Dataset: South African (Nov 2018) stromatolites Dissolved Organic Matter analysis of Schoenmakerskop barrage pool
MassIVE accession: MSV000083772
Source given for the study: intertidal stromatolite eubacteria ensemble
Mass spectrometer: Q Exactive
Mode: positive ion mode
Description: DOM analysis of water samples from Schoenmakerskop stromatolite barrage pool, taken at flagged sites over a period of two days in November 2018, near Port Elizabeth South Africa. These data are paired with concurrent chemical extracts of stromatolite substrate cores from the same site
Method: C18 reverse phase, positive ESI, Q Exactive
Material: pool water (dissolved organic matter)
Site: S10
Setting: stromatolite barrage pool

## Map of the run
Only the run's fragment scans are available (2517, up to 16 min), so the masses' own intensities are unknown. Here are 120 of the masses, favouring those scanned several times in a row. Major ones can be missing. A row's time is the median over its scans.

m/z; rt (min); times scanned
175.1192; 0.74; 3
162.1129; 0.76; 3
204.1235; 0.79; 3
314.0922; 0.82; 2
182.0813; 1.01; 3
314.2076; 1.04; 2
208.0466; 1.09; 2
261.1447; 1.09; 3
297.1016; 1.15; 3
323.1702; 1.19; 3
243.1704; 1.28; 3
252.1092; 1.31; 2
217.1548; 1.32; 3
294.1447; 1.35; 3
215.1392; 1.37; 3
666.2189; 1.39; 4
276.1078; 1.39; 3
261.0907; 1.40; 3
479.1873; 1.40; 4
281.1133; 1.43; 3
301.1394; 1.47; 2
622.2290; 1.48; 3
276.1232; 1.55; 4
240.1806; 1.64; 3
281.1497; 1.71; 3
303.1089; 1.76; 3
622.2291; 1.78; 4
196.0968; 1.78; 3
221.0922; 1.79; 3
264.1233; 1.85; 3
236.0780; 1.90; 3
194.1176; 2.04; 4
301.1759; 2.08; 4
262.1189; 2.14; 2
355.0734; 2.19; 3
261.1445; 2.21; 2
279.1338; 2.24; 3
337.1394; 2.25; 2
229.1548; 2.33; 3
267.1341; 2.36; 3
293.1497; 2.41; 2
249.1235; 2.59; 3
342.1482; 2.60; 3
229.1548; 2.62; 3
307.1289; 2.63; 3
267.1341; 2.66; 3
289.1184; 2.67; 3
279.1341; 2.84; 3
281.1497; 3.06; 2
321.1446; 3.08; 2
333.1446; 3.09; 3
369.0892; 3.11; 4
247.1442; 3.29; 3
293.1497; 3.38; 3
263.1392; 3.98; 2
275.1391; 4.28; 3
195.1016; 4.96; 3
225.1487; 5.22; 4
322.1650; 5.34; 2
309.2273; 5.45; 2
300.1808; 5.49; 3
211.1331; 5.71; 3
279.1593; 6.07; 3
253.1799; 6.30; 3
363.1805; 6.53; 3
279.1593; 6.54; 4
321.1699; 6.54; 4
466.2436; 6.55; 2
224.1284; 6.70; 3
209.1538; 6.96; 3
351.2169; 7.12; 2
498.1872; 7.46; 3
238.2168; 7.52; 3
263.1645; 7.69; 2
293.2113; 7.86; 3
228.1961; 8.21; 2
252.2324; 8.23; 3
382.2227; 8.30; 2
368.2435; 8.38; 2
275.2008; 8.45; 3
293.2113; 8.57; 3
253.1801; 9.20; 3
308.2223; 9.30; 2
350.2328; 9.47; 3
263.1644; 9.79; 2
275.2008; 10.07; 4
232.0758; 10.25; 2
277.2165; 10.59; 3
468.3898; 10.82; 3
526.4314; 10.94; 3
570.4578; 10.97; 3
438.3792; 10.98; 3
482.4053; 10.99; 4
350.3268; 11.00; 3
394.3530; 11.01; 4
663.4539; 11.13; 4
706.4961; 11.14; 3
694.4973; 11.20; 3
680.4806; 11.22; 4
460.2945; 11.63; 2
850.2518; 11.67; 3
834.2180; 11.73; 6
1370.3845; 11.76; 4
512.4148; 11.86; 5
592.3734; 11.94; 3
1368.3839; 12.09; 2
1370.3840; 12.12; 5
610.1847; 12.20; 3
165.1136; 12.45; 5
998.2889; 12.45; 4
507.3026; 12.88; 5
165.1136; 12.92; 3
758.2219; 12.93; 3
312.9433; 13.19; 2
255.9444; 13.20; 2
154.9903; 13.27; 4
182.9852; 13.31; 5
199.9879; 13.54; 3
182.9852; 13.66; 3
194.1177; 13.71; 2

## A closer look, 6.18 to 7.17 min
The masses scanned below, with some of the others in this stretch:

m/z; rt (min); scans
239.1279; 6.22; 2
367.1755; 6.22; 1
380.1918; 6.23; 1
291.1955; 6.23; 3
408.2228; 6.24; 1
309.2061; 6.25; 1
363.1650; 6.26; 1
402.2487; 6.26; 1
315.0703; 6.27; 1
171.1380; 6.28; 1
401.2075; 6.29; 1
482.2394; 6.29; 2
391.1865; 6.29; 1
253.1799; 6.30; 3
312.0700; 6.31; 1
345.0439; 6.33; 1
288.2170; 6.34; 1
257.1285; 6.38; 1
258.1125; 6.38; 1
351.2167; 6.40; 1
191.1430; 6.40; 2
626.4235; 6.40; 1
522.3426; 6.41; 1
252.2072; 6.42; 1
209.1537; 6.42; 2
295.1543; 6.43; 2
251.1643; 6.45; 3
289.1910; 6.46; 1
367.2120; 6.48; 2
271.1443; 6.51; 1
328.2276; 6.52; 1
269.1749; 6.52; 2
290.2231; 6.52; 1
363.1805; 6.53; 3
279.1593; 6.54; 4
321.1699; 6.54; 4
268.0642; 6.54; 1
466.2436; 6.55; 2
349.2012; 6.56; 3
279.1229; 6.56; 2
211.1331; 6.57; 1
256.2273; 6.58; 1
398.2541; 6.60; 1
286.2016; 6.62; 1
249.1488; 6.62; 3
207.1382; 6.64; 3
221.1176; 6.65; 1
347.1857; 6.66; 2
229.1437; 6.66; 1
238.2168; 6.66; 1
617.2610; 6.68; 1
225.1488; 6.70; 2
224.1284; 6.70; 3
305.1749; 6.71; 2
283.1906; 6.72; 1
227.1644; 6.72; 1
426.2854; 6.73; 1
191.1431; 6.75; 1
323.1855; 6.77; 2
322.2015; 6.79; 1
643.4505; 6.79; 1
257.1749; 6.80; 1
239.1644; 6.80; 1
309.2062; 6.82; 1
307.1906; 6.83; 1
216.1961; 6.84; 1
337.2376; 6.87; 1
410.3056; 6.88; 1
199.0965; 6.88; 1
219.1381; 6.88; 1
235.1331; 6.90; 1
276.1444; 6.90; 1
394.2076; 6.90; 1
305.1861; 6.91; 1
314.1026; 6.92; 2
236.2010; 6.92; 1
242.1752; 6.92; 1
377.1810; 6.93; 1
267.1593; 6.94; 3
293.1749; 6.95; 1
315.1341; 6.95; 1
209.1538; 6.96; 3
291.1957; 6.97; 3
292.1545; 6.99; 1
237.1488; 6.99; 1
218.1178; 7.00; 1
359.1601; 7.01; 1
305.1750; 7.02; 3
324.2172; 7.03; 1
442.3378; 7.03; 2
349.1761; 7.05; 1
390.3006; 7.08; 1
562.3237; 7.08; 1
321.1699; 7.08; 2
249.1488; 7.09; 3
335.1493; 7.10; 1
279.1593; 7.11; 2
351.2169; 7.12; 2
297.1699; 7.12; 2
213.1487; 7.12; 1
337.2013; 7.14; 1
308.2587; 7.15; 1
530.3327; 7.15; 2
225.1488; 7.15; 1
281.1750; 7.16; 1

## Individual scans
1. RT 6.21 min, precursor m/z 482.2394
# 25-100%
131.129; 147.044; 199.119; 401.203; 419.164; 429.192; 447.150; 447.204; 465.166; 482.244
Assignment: Small ions: 131.129 C5H15N4+.

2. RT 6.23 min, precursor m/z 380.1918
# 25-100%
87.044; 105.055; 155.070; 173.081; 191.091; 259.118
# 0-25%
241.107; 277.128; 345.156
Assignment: Likely CC(O)CC(=O)OC(C)CC(=O)OC(C)CC(=O)OC(C)CC(=O)O (C16H26O9, [M+NH4]+). Confidence 0.71. Likely class: Carboxylic acids and derivatives.
Chance of each structure for C16H26O9 [M+NH4]+:
0.71 CC(O)CC(=O)OC(C)CC(=O)OC(C)CC(=O)OC(C)CC(=O)O
0.29 something else
Annotated peaks:
277.128 C12H21O7+
259.118 C12H19O6+
191.091 C8H15O5+
173.081 C8H13O4+
155.070 C8H11O3+
105.055 C4H9O3+
87.044 C4H7O2+

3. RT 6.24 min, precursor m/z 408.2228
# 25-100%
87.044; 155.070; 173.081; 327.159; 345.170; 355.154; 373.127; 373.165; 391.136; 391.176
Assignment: Ion formula C18H34NO9+; adduct and structure open. A better scan would help confirm this.

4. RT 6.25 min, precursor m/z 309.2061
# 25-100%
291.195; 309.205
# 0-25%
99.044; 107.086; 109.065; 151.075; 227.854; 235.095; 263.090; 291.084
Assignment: Ion C18H29O4+, likely [M+H]+ of C18H28O4; structure open. Confidence 0.79.
Annotated peaks:
309.205 C18H29O4+ (precursor)
291.195 C18H27O3+ loss of H2O
151.075 C9H11O2+
109.065 C7H9O+
107.086 C8H11+
99.044 C5H7O2+

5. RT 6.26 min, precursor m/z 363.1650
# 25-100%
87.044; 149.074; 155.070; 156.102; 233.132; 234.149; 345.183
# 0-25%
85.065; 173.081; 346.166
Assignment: Ion C16H27O9+, likely [M+H]+ of C16H26O9; structure open. Much of the strong signal is not assigned to this ion.

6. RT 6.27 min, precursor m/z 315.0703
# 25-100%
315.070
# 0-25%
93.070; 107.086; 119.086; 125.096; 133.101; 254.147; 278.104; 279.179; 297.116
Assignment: Small ions: 125.096 C8H13O+, 119.086 C9H11+, 107.086 C8H11+, 93.070 C7H9+.

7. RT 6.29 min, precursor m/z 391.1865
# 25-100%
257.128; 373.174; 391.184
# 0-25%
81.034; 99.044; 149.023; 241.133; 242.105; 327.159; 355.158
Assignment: Ion C20H27N2O6+, likely [M+H]+ of C20H26N2O6; structure open. Confidence 0.76.
Annotated peaks:
391.184 C20H27N2O6+ (precursor)
257.128 C15H17N2O2+
242.105 C14H14N2O2+•
241.133 C15H17N2O+
149.023 C8H5O3+
99.044 C5H7O2+
81.034 C5H5O+

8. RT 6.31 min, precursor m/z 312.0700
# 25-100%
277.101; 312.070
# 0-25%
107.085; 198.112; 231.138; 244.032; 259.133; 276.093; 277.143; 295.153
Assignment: Ion C17H12ClFN3+, likely [M+H]+ of C17H11ClFN3; structure open. Confidence 0.75.
Chance of each structure for C17H11ClFN3 [M+H]+:
0.33 Fc1ccccc1C1=NCc2nccn2-c2ccc(Cl)cc21
0.08 Fc1ccccc1C1=NCc2cncn2-c2ccc(Cl)cc21
0.04 Fc1ccc2c(c1)C(c1ccccc1Cl)=NCc1nccn1-2
0.55 something else
Annotated peaks:
312.070 C17H12ClFN3+ (precursor)
277.101 C17H12FN3+•
276.093 C17H11FN3+ loss of HCl
244.032 C14H8ClFN+ loss of C3H4N2

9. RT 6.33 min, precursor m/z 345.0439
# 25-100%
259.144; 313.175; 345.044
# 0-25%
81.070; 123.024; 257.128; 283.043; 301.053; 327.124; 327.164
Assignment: Ion formula probably C17H11ClFN2O3+. A better scan would help confirm this.

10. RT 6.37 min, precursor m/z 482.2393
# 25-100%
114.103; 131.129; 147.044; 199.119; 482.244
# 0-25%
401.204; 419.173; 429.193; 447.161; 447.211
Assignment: Small ions: 131.129 C5H15N4+, 114.103 C5H12N3+.

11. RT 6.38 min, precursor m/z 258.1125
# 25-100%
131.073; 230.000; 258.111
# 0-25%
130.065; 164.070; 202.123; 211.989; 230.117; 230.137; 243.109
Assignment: Losses from the precursor: CO to 230.117. Small ions: 130.065 C9H8N+. Often a marker: 130.065 (indole methylene); isomers are possible.

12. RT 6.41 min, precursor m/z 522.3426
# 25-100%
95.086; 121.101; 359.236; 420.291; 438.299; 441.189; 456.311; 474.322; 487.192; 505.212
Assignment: Ion C29H48NO7+, likely [M+H]+ of C29H47NO7; structure open. Confidence 0.79.
Annotated peaks:
474.322 C28H44NO5+ loss of CH4O2
456.311 C28H42NO4+
438.299 C28H40NO3+
420.291 C28H38NO2+
359.236 C26H31O+
95.086 C7H11+

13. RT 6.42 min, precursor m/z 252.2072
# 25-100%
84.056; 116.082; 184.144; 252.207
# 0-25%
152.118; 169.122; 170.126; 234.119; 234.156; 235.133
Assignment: Losses from the precursor: C5H8 to 184.144. Small ions: 152.118 C8H14N3+, 116.082 C4H10N3O+, 84.056 C3H6N3+. Tentative formulas, best first: C14H26N3O+, score 0.35.

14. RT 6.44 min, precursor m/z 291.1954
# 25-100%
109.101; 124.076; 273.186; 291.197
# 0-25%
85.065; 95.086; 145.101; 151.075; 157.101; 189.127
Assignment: Ion formula C18H27O3+; adduct and structure open. Confidence 1.00.
Annotated peaks:
291.197 C18H27O3+ (precursor)
273.186 C18H25O2+ loss of H2O
189.127 C13H17O+
157.101 C12H13+
151.075 C9H11O2+
145.101 C11H13+
109.101 C8H13+
95.086 C7H11+
85.065 C5H9O+

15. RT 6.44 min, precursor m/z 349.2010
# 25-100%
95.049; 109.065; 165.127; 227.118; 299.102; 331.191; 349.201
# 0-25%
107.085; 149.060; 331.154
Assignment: Ion formula C20H29O5+; adduct and structure open. Confidence 1.00.
Annotated peaks:
349.201 C20H29O5+ (precursor)
331.191 C20H27O4+ loss of H2O
165.127 C11H17O+
149.060 C9H9O2+
109.065 C7H9O+
107.085 C8H11+
95.049 C6H7O+

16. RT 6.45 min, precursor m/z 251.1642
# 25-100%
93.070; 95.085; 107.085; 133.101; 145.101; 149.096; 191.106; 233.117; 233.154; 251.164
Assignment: Ion C15H23O3+, likely [M+H]+ of C15H22O3; structure open. Confidence 0.72.
Annotated peaks:
251.164 C15H23O3+ (precursor)
233.154 C15H21O2+ loss of H2O
191.106 C12H15O2+ loss of C3H8O
149.096 C10H13O+
145.101 C11H13+
133.101 C10H13+
107.085 C8H11+
95.085 C7H11+
93.070 C7H9+

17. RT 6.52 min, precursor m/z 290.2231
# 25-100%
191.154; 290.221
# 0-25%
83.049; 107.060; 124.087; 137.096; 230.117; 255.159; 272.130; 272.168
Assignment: Small ions: 137.096 C9H13O+, 124.087 C6H10N3+, 107.060 C6H7N2+, 83.049 C5H7O+. Tentative formulas, best first: C17H28N3O+, score 0.21.

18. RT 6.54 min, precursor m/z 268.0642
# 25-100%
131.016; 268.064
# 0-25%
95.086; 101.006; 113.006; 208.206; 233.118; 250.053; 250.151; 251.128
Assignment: Ion C12H14NO4S+, likely [M+H]+ of C12H13NO4S; structure open. Confidence 0.82.
Annotated peaks:
268.064 C12H14NO4S+ (precursor)
250.053 C12H12NO3S+ loss of H2O
131.016 C5H7O2S+
113.006 C5H5OS+
101.006 C4H5OS+
95.086 C7H11+

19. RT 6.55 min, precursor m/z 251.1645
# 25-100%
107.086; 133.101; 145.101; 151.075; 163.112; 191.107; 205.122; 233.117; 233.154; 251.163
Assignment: Ion C15H23O3+, likely [M+H]+ of C15H22O3; structure open. Confidence 0.87.
Annotated peaks:
251.163 C15H23O3+ (precursor)
233.154 C15H21O2+ loss of H2O
205.122 C13H17O2+ loss of C2H6O
191.107 C12H15O2+ loss of C3H8O
163.112 C11H15O+ loss of C4H8O2
151.075 C9H11O2+
145.101 C11H13+
133.101 C10H13+
107.086 C8H11+

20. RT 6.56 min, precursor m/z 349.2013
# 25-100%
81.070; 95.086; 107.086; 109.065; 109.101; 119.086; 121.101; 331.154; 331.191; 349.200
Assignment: Ion C20H29O5+, likely [M+H]+ of C20H28O5; structure open. Confidence 0.84.
Annotated peaks:
349.200 C20H29O5+ (precursor)
331.191 C20H27O4+ loss of H2O
119.086 C9H11+
109.101 C8H13+
109.065 C7H9O+
107.086 C8H11+
95.086 C7H11+
81.070 C6H9+

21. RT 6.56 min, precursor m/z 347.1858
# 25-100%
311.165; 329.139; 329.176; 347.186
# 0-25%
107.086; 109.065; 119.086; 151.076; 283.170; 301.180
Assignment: Ion formula C20H27O5+; adduct and structure open. Confidence 1.00.
Annotated peaks:
347.186 C20H27O5+ (precursor)
311.165 C20H23O3+ loss of 2 H2O
301.180 C19H25O3+ loss of CH2O2
283.170 C19H23O2+ loss of CH2O2 + H2O
151.076 C9H11O2+
119.086 C9H11+
109.065 C7H9O+
107.086 C8H11+

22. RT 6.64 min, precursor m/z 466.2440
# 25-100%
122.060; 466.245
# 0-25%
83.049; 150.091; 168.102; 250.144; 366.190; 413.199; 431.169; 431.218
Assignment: Ion formula probably C24H36NO8+. Confidence 0.80.
Annotated peaks:
466.245 C24H36NO8+ (precursor)
366.190 C19H28NO6+
250.144 C14H20NO3+
168.102 C9H14NO2+
150.091 C9H12NO+
122.060 C7H8NO+
83.049 C5H7O+

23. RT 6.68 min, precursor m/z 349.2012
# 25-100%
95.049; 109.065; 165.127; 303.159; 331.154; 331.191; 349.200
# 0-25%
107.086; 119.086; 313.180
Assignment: Ion C20H29O5+, likely [M+H]+ of C20H28O5; structure open. Confidence 0.72.
Annotated peaks:
349.200 C20H29O5+ (precursor)
331.191 C20H27O4+ loss of H2O
313.180 C20H25O3+ loss of 2 H2O
303.159 C18H23O4+ loss of C2H6O
165.127 C11H17O+
119.086 C9H11+
109.065 C7H9O+
107.086 C8H11+
95.049 C6H7O+

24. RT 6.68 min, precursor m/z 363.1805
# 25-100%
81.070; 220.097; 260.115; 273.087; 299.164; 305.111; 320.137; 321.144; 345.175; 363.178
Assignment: Ion C20H27O6+, likely [M+H]+ of C20H26O6; structure open. Confidence 0.78.
Chance of each structure for C20H26O6 [M+H]+:
0.16 Nodosin, C=C1C(=O)C23CC1CC(O)C2C12COC(O)C1C(C)(C)CCC2OC3=O
0.84 something else
Annotated peaks:
363.178 C20H27O6+ (precursor)
299.164 C19H23O3+ loss of CH2O2 + H2O
81.070 C6H9+

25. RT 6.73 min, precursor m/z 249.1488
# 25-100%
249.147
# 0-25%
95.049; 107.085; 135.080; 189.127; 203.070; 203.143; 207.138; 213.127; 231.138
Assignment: Ion C15H21O3+, likely [M+H]+ of C15H20O3; structure open. Confidence 0.78.
Annotated peaks:
249.147 C15H21O3+ (precursor)
231.138 C15H19O2+ loss of H2O
213.127 C15H17O+ loss of 2 H2O
207.138 C13H19O2+ loss of C2H2O
203.143 C14H19O+ loss of CH2O2
189.127 C13H17O+ loss of C2H4O2
135.080 C9H11O+
107.085 C8H11+
95.049 C6H7O+

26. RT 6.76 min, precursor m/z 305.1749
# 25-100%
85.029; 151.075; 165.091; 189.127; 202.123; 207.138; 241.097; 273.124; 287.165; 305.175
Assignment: Ion formula C18H25O4+; adduct and structure open. Confidence 1.00.
Annotated peaks:
305.175 C18H25O4+ (precursor)
287.165 C18H23O3+ loss of H2O
207.138 C13H19O2+ loss of C5H6O2
189.127 C13H17O+
165.091 C10H13O2+
151.075 C9H11O2+
85.029 C4H5O2+

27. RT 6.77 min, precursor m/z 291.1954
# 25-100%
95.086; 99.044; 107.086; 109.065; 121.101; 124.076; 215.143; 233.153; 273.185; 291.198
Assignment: Losses from the precursor: H2O to 273.185. Small ions: 109.065 C7H9O+, 107.086 C8H11+, 99.044 C5H7O2+, 95.086 C7H11+.

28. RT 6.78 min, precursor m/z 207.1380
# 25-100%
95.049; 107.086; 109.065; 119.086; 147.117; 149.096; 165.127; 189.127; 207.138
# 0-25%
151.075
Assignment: Ion formula C13H19O2+; adduct and structure open. Confidence 1.00.
Annotated peaks:
207.138 C13H19O2+ (precursor)
189.127 C13H17O+ loss of H2O
165.127 C11H17O+ loss of C2H2O
151.075 C9H11O2+ loss of C4H8
149.096 C10H13O+ loss of C3H6O
147.117 C11H15+ loss of C2H4O2
119.086 C9H11+ loss of C4H8O2
109.065 C7H9O+ loss of C6H10O
107.086 C8H11+
95.049 C6H7O+

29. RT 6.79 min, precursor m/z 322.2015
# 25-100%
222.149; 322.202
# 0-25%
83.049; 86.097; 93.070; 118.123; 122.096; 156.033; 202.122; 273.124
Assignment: Ion formula C18H28NO4+; adduct and structure open. Confidence 1.00.
Annotated peaks:
322.202 C18H28NO4+ (precursor)
222.149 C13H20NO2+
202.122 C13H16NO+
122.096 C8H12N+
118.123 C6H16NO+
93.070 C7H9+
86.097 C5H12N+
83.049 C5H7O+

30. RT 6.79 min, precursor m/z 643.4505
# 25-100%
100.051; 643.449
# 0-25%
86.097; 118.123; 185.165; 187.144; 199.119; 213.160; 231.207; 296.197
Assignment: Small ions: 118.123 C6H16NO+, 100.051 C3H6N3O+, 86.097 C5H12N+. Often a marker: 86.097 (leucine or isoleucine immonium); isomers are possible.

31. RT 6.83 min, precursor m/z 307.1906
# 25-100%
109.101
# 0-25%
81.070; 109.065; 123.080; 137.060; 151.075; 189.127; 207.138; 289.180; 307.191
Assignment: Ion formula C18H27O4+; adduct and structure open. Confidence 0.99.
Annotated peaks:
307.191 C18H27O4+ (precursor)
289.180 C18H25O3+ loss of H2O
207.138 C13H19O2+
189.127 C13H17O+
151.075 C9H11O2+
137.060 C8H9O2+
123.080 C8H11O+
109.101 C8H13+
109.065 C7H9O+
81.070 C6H9+

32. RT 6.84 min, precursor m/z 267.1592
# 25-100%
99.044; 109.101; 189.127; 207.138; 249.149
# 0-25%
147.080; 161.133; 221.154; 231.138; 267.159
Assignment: Ion formula C15H23O4+; adduct and structure open. Confidence 1.00.
Annotated peaks:
267.159 C15H23O4+ (precursor)
249.149 C15H21O3+ loss of H2O
231.138 C15H19O2+ loss of 2 H2O
221.154 C14H21O2+ loss of CH2O2
207.138 C13H19O2+ loss of C2H4O2
189.127 C13H17O+ loss of C2H6O3
161.133 C12H17+
147.080 C10H11O+
109.101 C8H13+
99.044 C5H7O2+

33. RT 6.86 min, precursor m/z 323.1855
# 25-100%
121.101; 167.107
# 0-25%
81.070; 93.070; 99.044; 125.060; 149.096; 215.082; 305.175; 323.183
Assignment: Ion formula C18H27O5+; adduct and structure open. Confidence 0.99.
Annotated peaks:
323.183 C18H27O5+ (precursor)
305.175 C18H25O4+ loss of H2O
167.107 C10H15O2+
149.096 C10H13O+
125.060 C7H9O2+
99.044 C5H7O2+
93.070 C7H9+
81.070 C6H9+

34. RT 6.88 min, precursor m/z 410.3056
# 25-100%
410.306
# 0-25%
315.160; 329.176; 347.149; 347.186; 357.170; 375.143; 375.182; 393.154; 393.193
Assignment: Ion formula probably C27H40NO2+.

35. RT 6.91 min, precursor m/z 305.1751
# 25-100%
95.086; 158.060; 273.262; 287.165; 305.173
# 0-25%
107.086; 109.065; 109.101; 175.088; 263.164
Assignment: Ion formula C18H25O4+; adduct and structure open. A better scan would help confirm this. Confidence 0.97.
Chance of each structure for C18H24O4 [M+H]+:
0.06 C=C1CCC(C2CC(=O)OC2=O)C(=O)CCC2C1CC2(C)C
0.06 C=CCC1=C(C)C(O)(C=CC(C)=CC(=O)O)C(C)(C)CC1=O
0.06 CC(C=CC1(O)C(C)=C(C2CC2)C(=O)CC1(C)C)=CC(=O)O
0.82 something else
Annotated peaks:
305.173 C18H25O4+ (precursor)
263.164 C16H23O3+ loss of C2H2O
109.101 C8H13+
109.065 C7H9O+
107.086 C8H11+
95.086 C7H11+

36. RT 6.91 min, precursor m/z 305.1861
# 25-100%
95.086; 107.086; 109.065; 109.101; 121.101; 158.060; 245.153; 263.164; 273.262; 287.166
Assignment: Ion C17H25N2O3+, likely [M+H]+ of C17H24N2O3; structure open. A better scan would help confirm this. Confidence 0.89.
Annotated peaks:
263.164 C16H23O3+ loss of CH2N2
245.153 C16H21O2+ loss of CH4N2O
158.060 C10H8NO+
109.101 C8H13+
109.065 C7H9O+
107.086 C8H11+
95.086 C7H11+

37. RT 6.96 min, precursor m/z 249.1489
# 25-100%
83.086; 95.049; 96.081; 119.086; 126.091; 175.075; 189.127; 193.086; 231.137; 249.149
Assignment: Ion formula C15H21O3+; adduct and structure open. Confidence 1.00.
Annotated peaks:
249.149 C15H21O3+ (precursor)
231.137 C15H19O2+ loss of H2O
193.086 C11H13O3+ loss of C4H8
189.127 C13H17O+ loss of C2H4O2
175.075 C11H11O2+ loss of C4H10O
119.086 C9H11+
95.049 C6H7O+
83.086 C6H11+

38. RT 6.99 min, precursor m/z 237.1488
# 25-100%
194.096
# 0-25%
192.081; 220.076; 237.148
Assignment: Ion formula C14H21O3+; adduct and structure open. A better scan would help confirm this. Much of the strong signal is not assigned to this ion.

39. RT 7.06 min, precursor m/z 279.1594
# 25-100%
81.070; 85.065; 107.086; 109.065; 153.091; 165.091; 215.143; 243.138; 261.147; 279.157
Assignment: Losses from the precursor: 2 H2O to 243.138, CH2O2 + H2O to 215.143. Small ions: 153.091 C9H13O2+, 109.065 C7H9O+, 107.086 C8H11+, 85.065 C5H9O+, 81.070 C6H9+.

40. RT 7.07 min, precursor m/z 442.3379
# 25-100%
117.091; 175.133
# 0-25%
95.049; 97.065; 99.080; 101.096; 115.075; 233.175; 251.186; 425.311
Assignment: Likely PPG (7), CC(O)COC(C)COC(C)COC(C)COC(C)COC(C)COC(C)CO or a close isomer (C21H44O8, [M+NH4]+). Confidence 0.79. Likely class: Organooxygen compounds.
Chance of each structure for C21H44O8 [M+NH4]+:
0.43 PPG (7), CC(O)COC(C)COC(C)COC(C)COC(C)COC(C)COC(C)CO
0.10 OCCCOCCCOCCCOCCCOCCCOCCCOCCCO
0.07 CC(O)COCC(C)OCC(C)OCC(C)OCC(C)OCC(C)OCC(C)O
0.40 something else
Annotated peaks:
425.311 C21H45O8+ loss of NH3
251.186 C12H27O5+
233.175 C12H25O4+
175.133 C9H19O3+
117.091 C6H13O2+
115.075 C6H11O2+
99.080 C6H11O+

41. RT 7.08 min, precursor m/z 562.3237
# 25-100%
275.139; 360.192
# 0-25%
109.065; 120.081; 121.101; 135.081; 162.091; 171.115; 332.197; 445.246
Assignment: Ion C28H44N5O7+, likely [M+H]+ of C28H43N5O7; structure open. Confidence 0.77.
Annotated peaks:
445.246 C23H33N4O5+
360.192 C19H26N3O4+
332.197 C18H26N3O3+
275.139 C15H19N2O3+
162.091 C10H12NO+
120.081 C8H10N+

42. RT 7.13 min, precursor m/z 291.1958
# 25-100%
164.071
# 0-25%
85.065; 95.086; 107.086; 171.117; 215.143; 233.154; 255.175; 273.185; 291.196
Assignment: Ion formula C18H27O3+; adduct and structure open.

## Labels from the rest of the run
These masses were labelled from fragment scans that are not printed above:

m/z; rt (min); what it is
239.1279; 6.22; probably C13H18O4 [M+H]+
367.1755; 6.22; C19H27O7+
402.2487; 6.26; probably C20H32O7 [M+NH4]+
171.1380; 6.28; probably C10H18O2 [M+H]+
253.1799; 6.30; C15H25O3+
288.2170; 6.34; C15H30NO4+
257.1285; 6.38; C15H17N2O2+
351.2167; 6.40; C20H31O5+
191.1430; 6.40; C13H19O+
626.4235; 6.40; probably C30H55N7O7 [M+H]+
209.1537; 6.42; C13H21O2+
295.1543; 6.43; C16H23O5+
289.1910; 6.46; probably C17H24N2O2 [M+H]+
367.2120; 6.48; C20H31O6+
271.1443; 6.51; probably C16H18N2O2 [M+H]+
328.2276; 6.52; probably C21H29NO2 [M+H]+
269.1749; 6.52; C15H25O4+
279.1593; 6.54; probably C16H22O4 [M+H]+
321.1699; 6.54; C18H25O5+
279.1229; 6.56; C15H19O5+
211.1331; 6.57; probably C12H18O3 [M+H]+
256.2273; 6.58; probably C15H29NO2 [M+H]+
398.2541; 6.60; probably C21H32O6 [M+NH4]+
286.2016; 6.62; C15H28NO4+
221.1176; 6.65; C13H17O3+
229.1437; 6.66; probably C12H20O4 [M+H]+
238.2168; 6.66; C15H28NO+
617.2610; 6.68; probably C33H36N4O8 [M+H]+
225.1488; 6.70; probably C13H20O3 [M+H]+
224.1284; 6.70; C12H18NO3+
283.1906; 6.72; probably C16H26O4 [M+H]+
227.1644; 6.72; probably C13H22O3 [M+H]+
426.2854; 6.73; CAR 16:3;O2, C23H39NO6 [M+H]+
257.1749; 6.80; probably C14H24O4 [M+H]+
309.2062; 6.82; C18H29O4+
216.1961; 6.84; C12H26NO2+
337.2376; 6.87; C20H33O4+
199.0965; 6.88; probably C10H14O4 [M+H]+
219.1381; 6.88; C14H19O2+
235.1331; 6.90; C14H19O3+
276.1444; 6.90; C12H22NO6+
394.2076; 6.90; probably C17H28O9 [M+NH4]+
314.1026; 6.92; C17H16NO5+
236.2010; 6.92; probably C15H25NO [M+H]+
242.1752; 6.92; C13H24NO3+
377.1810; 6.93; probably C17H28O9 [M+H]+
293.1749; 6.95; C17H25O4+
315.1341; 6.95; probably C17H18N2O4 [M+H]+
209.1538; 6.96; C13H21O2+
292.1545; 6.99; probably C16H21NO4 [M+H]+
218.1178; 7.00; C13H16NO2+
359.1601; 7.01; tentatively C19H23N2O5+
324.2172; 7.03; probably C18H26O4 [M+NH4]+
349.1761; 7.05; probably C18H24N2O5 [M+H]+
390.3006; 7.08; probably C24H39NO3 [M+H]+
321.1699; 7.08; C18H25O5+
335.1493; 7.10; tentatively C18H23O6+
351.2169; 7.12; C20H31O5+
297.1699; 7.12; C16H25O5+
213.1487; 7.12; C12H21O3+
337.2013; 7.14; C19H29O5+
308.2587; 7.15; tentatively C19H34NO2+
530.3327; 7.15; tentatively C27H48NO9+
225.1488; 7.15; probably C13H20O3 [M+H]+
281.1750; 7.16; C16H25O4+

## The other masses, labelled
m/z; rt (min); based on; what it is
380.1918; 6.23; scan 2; likely CC(O)CC(=O)OC(C)CC(=O)OC(C)CC(=O)OC(C)CC(=O)O, C16H26O9 [M+NH4]+
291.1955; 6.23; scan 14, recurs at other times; C18H27O3+ (perhaps background, or a peak's tail)
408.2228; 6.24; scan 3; probably C18H34NO9+
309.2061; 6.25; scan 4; probably C18H28O4 [M+H]+
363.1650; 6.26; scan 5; probably C16H26O9 [M+H]+ (the spectrum may be mixed)
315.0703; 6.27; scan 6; unknown
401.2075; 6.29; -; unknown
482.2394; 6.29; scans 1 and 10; unknown
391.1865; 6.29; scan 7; probably C20H26N2O6 [M+H]+
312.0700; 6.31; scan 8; probably C17H11ClFN3 [M+H]+
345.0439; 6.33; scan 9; tentatively C17H11ClFN2O3+
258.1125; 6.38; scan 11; unknown
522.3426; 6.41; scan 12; probably C29H47NO7 [M+H]+
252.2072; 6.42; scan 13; unknown
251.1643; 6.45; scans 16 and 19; probably C15H22O3 [M+H]+
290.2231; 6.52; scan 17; unknown
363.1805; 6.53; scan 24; probably C20H26O6 [M+H]+
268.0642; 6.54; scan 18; probably C12H13NO4S [M+H]+
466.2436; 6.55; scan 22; tentatively C24H36NO8+
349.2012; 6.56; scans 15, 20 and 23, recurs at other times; probably C20H28O5 [M+H]+ (perhaps background, or a peak's tail)
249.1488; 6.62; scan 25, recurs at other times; probably C15H20O3 [M+H]+ (perhaps background, or a peak's tail)
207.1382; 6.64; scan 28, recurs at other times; C13H19O2+ (perhaps background, or a peak's tail)
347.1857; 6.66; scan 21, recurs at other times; C20H27O5+ (perhaps background, or a peak's tail)
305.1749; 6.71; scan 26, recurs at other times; C18H25O4+ (perhaps background, or a peak's tail)
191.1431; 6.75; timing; probably [M+H-2H2O]+ of the molecule that gives 227.1644 (C13H22O3)
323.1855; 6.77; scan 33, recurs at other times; C18H27O5+ (perhaps background, or a peak's tail)
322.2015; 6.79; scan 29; C18H28NO4+
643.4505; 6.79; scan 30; unknown
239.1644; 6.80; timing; probably [M+H-H2O]+ of the molecule that gives 257.1749 (C14H24O4)
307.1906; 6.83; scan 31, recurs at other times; C18H27O4+ (perhaps background, or a peak's tail)
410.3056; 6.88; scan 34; tentatively C27H40NO2+
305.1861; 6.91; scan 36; probably C17H24N2O3 [M+H]+
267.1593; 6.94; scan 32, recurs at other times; C15H23O4+ (perhaps background, or a peak's tail)
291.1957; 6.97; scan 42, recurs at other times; probably C18H27O3+ (perhaps background, or a peak's tail)
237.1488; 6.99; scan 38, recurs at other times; probably C14H21O3+ (the spectrum may be mixed) (perhaps background, or a peak's tail)
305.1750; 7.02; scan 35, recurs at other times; probably C18H25O4+ (perhaps background, or a peak's tail)
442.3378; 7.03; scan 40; likely PPG (7) or an isomer, C21H44O8 [M+NH4]+, usually a lab contaminant
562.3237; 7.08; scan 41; probably C28H43N5O7 [M+H]+
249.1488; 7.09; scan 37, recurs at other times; C15H21O3+ (perhaps background, or a peak's tail)
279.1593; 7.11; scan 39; unknown

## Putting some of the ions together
- At 6.72 min, 2 masses probably come from one molecule, C13H22O3: 227.1644 [M+H]+ and 191.1431 [M+H-2H2O]+.
- At 6.80 min, 2 masses probably come from one molecule, C14H24O4: 257.1749 [M+H]+ and 239.1644 [M+H-H2O]+.